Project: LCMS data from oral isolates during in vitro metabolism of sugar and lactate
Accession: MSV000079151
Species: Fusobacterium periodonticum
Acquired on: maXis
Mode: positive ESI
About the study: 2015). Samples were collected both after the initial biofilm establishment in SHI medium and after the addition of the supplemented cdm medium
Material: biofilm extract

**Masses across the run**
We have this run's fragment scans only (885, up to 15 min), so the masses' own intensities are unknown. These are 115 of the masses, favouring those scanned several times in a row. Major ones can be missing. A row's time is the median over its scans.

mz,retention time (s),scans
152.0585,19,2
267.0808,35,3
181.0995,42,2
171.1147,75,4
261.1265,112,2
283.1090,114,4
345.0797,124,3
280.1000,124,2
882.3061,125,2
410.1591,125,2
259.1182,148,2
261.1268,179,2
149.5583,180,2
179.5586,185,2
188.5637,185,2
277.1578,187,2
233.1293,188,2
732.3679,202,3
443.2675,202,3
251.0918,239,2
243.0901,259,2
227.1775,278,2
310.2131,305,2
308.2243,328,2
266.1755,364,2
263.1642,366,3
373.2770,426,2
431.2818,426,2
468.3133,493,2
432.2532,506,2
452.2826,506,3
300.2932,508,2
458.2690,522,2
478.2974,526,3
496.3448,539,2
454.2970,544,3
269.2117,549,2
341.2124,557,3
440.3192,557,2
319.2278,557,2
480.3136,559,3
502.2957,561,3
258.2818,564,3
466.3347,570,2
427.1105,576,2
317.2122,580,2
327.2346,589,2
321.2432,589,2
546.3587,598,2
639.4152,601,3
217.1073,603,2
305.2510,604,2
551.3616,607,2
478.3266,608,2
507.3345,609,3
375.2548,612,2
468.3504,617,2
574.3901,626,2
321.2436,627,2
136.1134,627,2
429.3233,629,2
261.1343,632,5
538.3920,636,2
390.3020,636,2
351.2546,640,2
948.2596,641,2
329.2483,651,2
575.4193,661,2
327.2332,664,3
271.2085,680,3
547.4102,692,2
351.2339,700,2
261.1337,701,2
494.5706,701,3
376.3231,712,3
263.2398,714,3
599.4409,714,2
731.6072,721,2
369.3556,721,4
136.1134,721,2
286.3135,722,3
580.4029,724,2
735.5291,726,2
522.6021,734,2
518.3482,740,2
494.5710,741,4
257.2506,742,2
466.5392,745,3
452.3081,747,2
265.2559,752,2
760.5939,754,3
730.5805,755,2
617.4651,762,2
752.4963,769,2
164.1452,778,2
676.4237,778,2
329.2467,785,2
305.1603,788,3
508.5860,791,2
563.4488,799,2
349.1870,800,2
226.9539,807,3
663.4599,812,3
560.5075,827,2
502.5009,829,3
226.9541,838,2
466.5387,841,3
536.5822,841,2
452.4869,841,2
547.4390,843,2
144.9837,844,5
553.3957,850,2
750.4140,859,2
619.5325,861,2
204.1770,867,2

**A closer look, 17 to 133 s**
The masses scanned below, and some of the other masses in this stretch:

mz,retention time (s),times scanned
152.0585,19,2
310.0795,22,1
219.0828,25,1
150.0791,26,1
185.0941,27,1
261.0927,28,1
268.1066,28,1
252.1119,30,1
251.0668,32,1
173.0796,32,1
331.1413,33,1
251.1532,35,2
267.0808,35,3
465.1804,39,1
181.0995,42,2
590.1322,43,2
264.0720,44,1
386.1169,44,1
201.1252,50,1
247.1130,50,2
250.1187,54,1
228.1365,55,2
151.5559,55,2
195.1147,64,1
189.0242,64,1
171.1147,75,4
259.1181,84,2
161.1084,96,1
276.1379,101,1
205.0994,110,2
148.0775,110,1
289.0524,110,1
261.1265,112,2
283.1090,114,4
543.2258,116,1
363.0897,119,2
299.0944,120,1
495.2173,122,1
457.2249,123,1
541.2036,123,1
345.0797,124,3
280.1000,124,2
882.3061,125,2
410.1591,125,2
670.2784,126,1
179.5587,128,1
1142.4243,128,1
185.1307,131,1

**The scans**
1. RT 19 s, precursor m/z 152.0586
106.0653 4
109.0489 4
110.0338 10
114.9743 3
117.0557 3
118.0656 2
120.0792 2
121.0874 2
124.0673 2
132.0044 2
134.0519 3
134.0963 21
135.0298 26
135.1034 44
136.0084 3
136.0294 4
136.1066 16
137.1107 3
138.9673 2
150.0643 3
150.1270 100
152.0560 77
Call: Ion formula C5H6N5O+; adduct and structure open. Much of the strong signal is not assigned to this ion.

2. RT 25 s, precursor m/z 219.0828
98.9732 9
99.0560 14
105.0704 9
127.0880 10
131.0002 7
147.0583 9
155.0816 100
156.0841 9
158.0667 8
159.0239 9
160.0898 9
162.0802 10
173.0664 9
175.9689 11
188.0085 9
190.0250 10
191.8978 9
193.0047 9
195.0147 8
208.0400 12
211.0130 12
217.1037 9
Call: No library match. No formula scored well. By mass alone: 127.0880 C6H11N2O+, 99.0560 C4H7N2O+.

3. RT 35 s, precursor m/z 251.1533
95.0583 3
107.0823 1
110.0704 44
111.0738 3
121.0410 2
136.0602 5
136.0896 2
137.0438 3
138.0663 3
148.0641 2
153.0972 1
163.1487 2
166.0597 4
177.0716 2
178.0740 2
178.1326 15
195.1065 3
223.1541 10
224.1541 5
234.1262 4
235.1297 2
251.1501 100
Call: Likely formula C12H18N4O2 ([M+H]+, ion C12H19N4O2+). A better scan would help confirm this.
Fragment ions: 95.0583: C5H7N2+; 110.0704: C5H8N3+; 121.0410: C6H5N2O+; 137.0438: C5H5N4O+; 138.0663: C6H8N3O+; 166.0597: C7H8N3O2+ (loss of C5H11N); 178.1326: C10H16N3+ (loss of C2H3NO2); 223.1541: C11H19N4O+ (loss of CO); 251.1501: C12H19N4O2+ (precursor)

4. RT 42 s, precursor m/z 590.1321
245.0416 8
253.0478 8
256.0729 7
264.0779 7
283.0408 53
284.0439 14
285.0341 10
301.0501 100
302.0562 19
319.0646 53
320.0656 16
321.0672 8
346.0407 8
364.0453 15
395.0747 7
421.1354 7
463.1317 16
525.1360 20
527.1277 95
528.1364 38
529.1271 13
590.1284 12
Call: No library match. Ranked ion formulas (unconfirmed): C27H28NO12S+ 0.19.

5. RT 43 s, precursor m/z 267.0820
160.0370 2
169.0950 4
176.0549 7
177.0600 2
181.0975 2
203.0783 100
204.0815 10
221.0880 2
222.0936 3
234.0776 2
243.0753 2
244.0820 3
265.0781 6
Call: Best ion formula, uncertain: C10H16N2NaO3S+.
Structure candidates for C10H16N2O3S [M+Na]+, most likely first: Cyclo(L-Pro-OMet), C[S+]([O-])CCC1NC(=O)C2CCCN2C1=O 41%; other 59%
Fragment ions: 203.0783: C9H12N2NaO2+ (loss of CH4OS)

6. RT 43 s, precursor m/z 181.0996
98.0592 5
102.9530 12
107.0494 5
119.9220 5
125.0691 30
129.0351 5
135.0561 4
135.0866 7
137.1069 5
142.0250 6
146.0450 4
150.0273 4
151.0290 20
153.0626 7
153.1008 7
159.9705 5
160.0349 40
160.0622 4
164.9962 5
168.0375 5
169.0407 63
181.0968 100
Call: Best ion formula, uncertain: C9H13N2O2+. A better scan would help confirm this. Much of the strong signal is not assigned to this ion.

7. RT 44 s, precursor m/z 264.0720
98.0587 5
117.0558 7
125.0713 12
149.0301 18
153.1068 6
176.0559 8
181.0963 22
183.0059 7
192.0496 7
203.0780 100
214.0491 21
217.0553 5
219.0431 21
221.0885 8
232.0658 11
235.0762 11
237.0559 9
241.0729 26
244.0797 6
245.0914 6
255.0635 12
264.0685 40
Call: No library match. Ranked ion formulas (unconfirmed): C9H14NO8+ 0.11.

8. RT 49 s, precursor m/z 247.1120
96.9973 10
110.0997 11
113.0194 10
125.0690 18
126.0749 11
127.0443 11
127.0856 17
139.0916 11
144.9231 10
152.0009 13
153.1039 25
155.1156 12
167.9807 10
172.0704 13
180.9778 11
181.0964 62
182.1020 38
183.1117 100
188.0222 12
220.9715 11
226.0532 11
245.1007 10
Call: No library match. No formula scored well.

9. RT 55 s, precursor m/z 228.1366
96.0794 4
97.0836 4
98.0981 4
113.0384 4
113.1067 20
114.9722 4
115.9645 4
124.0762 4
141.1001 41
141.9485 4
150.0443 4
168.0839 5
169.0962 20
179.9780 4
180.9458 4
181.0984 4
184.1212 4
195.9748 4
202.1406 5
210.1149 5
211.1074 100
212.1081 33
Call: Likely formula C10H17N3O3 ([M+H]+, ion C10H18N3O3+). A better scan would help confirm this.
Structure candidates for C10H17N3O3 [M+H]+, most likely first: Cordycedipeptide A, CCC(C)C1NC(=O)C(CC(N)=O)NC1=O 35%; CC(C)CC1NC(=O)C(CC(N)=O)NC1=O 18%; other 47%
Fragment ions: 96.0794: C6H10N+; 113.0384: C9H5+; 113.1067: C6H13N2+; 141.1001: C7H13N2O+ (loss of C3H5NO2); 169.0962: C8H13N2O2+ (loss of C2H5NO); 211.1074: C10H15N2O3+ (loss of NH3)

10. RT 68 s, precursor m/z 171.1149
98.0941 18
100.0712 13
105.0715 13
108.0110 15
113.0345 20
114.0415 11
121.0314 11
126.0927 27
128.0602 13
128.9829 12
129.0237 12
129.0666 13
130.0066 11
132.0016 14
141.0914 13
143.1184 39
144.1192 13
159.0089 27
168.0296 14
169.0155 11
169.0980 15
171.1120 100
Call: Best ion formula, uncertain: C8H15N2O2+. A better scan would help confirm this.

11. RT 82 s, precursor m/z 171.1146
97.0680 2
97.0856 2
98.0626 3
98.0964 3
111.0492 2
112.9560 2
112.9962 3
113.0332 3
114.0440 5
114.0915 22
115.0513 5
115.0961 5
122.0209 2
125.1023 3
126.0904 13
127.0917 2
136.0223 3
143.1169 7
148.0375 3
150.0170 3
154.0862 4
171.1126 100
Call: Best ion formula, uncertain: C8H15N2O2+.
Structure candidates for C8H14N2O2 [M+H]+, most likely first: 2-methyl-5-propan-2-yl-2,5-dihydropyrazine-3,6-diol, CC1N=C(O)C(C(C)C)N=C1O 15%; Levetiracetam, CCC(C(N)=O)N1CCCC1=O 14%; other 71%
Fragment ions: 98.0964: C6H12N+ (loss of C2H3NO2); 113.0332: C4H5N2O2+ (loss of C4H10); 114.0915: C6H12NO+ (loss of C2H3NO); 115.0513: C4H7N2O2+ (loss of C4H8); 126.0904: C7H12NO+ (loss of CH3NO); 143.1169: C7H15N2O+ (loss of CO); 154.0862: C8H12NO2+ (loss of NH3); 171.1126: C8H15N2O2+ (precursor)

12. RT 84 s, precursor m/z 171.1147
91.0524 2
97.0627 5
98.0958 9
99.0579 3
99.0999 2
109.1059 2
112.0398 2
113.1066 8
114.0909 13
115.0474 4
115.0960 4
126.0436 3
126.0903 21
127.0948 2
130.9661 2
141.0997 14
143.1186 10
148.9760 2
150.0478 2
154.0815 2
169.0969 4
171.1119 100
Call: Best ion formula, uncertain: C8H15N2O2+.
Structure candidates for C8H14N2O2 [M+H]+, most likely first: Levetiracetam, CCC(C(N)=O)N1CCCC1=O 26%; 2-methyl-5-propan-2-yl-2,5-dihydropyrazine-3,6-diol, CC1N=C(O)C(C(C)C)N=C1O 10%; other 64%
Fragment ions: 91.0524: C7H7+; 97.0627: C6H9O+ (loss of C2H6N2O); 98.0958: C6H12N+ (loss of C2H3NO2); 112.0398: C5H6NO2+ (loss of C3H9N); 113.1066: C6H13N2+ (loss of C2H2O2); 114.0909: C6H12NO+ (loss of C2H3NO); 126.0903: C7H12NO+ (loss of CH3NO); 143.1186: C7H15N2O+ (loss of CO); 171.1119: C8H15N2O2+ (precursor)

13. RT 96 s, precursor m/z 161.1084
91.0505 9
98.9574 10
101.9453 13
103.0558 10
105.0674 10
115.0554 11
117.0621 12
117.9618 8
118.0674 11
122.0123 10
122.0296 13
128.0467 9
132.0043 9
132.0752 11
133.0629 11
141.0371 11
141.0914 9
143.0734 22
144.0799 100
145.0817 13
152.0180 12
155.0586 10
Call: Ion formula C10H13N2+; adduct and structure open. Much of the strong signal is not assigned to this ion.

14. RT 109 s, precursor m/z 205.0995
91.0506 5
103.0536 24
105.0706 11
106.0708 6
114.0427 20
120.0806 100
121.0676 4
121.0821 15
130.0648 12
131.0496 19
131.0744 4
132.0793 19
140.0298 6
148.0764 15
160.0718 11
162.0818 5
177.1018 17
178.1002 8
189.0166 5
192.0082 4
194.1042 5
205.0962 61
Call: [M+H]+ of C11H12N2O2; a weak lead is O=C1CNC(=O)C(Cc2ccccc2)N1 or something close to it.
Fragment ions: 91.0506: C2H7N2O2+; 103.0536: C8H7+; 105.0706: C8H9+; 120.0806: C8H10N+ (loss of C3H3NO2); 130.0648: C9H8N+ (loss of C2H5NO2); 131.0496: C9H7O+ (loss of C2H6N2O); 132.0793: C9H10N+ (loss of C2H3NO2); 148.0764: C9H10NO+ (loss of C2H3NO); 177.1018: C10H13N2O+ (loss of CO); 205.0962: C11H13N2O2+ (precursor)

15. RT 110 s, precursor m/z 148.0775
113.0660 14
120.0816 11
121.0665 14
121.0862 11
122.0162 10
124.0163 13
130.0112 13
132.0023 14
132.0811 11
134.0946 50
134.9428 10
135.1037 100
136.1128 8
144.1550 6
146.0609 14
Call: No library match. No formula scored well. Precursor loses HCN to 121.0665, CO to 120.0816.

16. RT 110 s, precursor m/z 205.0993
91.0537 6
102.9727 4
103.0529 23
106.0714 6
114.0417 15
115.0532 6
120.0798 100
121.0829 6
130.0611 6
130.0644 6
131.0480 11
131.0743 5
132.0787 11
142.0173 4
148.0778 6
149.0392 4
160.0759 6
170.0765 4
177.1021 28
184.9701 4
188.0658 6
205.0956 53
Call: Ion formula C11H13N2O2+; adduct and structure open. Possibly formed in the source.
Fragment ions: 91.0537: C7H7+; 103.0529: C8H7+; 115.0532: C9H7+ (loss of C2H6N2O2); 120.0798: C8H10N+ (loss of C3H3NO2); 130.0644: C9H8N+ (loss of C2H5NO2); 131.0480: C9H7O+ (loss of C2H6N2O); 132.0787: C9H10N+ (loss of C2H3NO2); 160.0759: C10H10NO+ (loss of CH3NO); 177.1021: C10H13N2O+ (loss of CO); 205.0956: C11H13N2O2+ (precursor)

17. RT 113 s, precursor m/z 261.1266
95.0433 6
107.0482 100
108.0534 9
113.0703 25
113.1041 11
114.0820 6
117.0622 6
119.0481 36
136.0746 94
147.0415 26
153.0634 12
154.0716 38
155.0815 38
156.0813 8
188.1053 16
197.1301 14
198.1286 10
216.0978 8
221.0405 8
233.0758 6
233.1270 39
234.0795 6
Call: [M+H]+ of C14H16N2O3: cyclo(tyrosyl-prolyl), O=C1NC(Cc2ccc(O)cc2)C(=O)N2CCCC12, or an isomer much like it.
Fragment ions: 107.0482: C7H7O+; 113.0703: C5H9N2O+; 119.0481: C8H7O+; 136.0746: C8H10NO+; 155.0815: C7H11N2O2+; 156.0813: C11H10N+; 188.1053: C12H14NO+ (loss of C2H3NO2); 233.1270: C13H17N2O2+ (loss of CO)

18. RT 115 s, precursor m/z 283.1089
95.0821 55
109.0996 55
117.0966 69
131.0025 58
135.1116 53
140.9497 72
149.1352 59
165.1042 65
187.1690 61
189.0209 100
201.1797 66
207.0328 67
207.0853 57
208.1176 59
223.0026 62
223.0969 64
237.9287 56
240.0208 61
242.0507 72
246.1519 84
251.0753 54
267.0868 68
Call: Comes out with scan 17, and together they fit one molecule, C14H16N2O3, as [M+H]+ there and [M+Na]+ here. So this ion is probably C14H16N2NaO3+.

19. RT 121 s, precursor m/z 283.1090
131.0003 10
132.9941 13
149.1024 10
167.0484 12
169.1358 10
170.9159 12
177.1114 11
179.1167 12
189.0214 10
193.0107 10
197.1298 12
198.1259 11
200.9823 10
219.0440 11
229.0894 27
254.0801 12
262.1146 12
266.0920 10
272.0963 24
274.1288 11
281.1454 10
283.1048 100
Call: Elutes with scan 17, and together they fit one molecule, C14H16N2O3, as [M+H]+ there and [M+Na]+ here. That would make the ion C14H16N2NaO3+.

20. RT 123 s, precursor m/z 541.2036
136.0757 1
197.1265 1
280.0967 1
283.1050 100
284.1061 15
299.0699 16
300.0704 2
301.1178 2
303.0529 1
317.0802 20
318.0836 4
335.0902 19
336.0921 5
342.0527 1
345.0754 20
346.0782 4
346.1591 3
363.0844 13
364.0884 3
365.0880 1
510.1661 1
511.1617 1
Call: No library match. Ranked ion formulas (unconfirmed): C24H33N2O12+ 0.08.

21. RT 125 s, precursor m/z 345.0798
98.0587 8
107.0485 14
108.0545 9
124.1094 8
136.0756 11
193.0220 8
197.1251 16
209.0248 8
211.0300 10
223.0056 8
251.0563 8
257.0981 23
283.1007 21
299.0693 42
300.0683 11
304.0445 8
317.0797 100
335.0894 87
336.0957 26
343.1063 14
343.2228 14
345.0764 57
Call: Best ion formula, uncertain: C21H13O5+. Another ion of the same compound would help confirm this.

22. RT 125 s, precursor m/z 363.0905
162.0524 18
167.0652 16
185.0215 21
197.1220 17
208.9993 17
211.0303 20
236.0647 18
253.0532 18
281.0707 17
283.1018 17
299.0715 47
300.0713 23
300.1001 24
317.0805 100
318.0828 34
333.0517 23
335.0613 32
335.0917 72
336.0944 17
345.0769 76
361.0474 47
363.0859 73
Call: Best ion formula, uncertain: C21H15O6+. A better scan would help confirm this. Much of the strong signal is not assigned to this ion.

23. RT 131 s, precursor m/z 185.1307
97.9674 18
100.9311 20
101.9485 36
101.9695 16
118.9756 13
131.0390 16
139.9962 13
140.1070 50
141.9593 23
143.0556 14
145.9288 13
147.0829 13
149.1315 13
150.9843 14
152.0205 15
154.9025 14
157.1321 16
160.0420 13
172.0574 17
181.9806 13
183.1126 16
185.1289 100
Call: Best ion formula, uncertain: C9H17N2O2+. A better scan would help confirm this. Much of the strong signal is not assigned to this ion.

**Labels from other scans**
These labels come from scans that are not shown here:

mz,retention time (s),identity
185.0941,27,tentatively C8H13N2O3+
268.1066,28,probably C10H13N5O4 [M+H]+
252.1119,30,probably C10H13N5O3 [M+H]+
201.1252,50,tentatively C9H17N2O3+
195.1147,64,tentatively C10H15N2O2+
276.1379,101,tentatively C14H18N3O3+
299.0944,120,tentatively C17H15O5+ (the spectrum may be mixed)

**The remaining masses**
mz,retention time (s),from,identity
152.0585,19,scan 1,probably C5H6N5O+ (the spectrum may be mixed)
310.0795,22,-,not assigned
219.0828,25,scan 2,not assigned
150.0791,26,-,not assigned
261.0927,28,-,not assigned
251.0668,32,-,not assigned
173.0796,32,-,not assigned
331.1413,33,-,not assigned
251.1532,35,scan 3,probably C12H18N4O2 [M+H]+
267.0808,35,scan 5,tentatively C10H16N2NaO3S+
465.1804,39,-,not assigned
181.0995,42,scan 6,tentatively C9H13N2O2+ (the spectrum may be mixed)
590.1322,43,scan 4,not assigned
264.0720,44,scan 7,not assigned
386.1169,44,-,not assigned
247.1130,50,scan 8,not assigned
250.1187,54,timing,probably [M+Na]+ of the molecule that gives 228.1365 (C10H17N3O3)
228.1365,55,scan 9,probably C10H17N3O3 [M+H]+
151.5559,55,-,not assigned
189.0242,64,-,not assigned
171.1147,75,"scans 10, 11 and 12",tentatively C8H15N2O2+
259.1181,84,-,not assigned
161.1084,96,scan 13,probably C10H13N2+ (the spectrum may be mixed)
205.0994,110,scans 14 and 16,"tentatively O=C1CNC(=O)C(Cc2ccccc2)N1 or an isomer, C11H12N2O2 [M+H]+"
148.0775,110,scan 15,not assigned
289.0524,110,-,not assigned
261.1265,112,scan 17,"cyclo(tyrosyl-prolyl) or an isomer, C14H16N2O3 [M+H]+"
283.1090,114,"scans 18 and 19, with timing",probably [M+Na]+ of the molecule that gives 261.1265 (cyclo(tyrosyl-prolyl) or an isomer)
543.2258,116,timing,probably [2M+Na]+ of the molecule that gives 261.1265 (cyclo(tyrosyl-prolyl) or an isomer)
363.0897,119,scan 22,tentatively C21H15O6+ (the spectrum may be mixed)
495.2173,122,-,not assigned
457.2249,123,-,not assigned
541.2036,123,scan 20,not assigned
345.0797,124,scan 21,tentatively C21H13O5+
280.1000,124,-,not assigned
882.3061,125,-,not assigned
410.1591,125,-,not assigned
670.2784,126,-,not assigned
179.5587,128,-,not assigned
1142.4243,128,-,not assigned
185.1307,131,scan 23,tentatively C9H17N2O2+ (the spectrum may be mixed)

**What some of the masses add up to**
- At 55 s, 2 masses probably come from one molecule, C10H17N3O3: 228.1365 [M+H]+ and 250.1187 [M+Na]+.
- At 112 s, 3 masses probably come from one molecule, cyclo(tyrosyl-prolyl) or an isomer (C14H16N2O3): 261.1265 [M+H]+, 283.1090 [M+Na]+ and 543.2258 [2M+Na]+.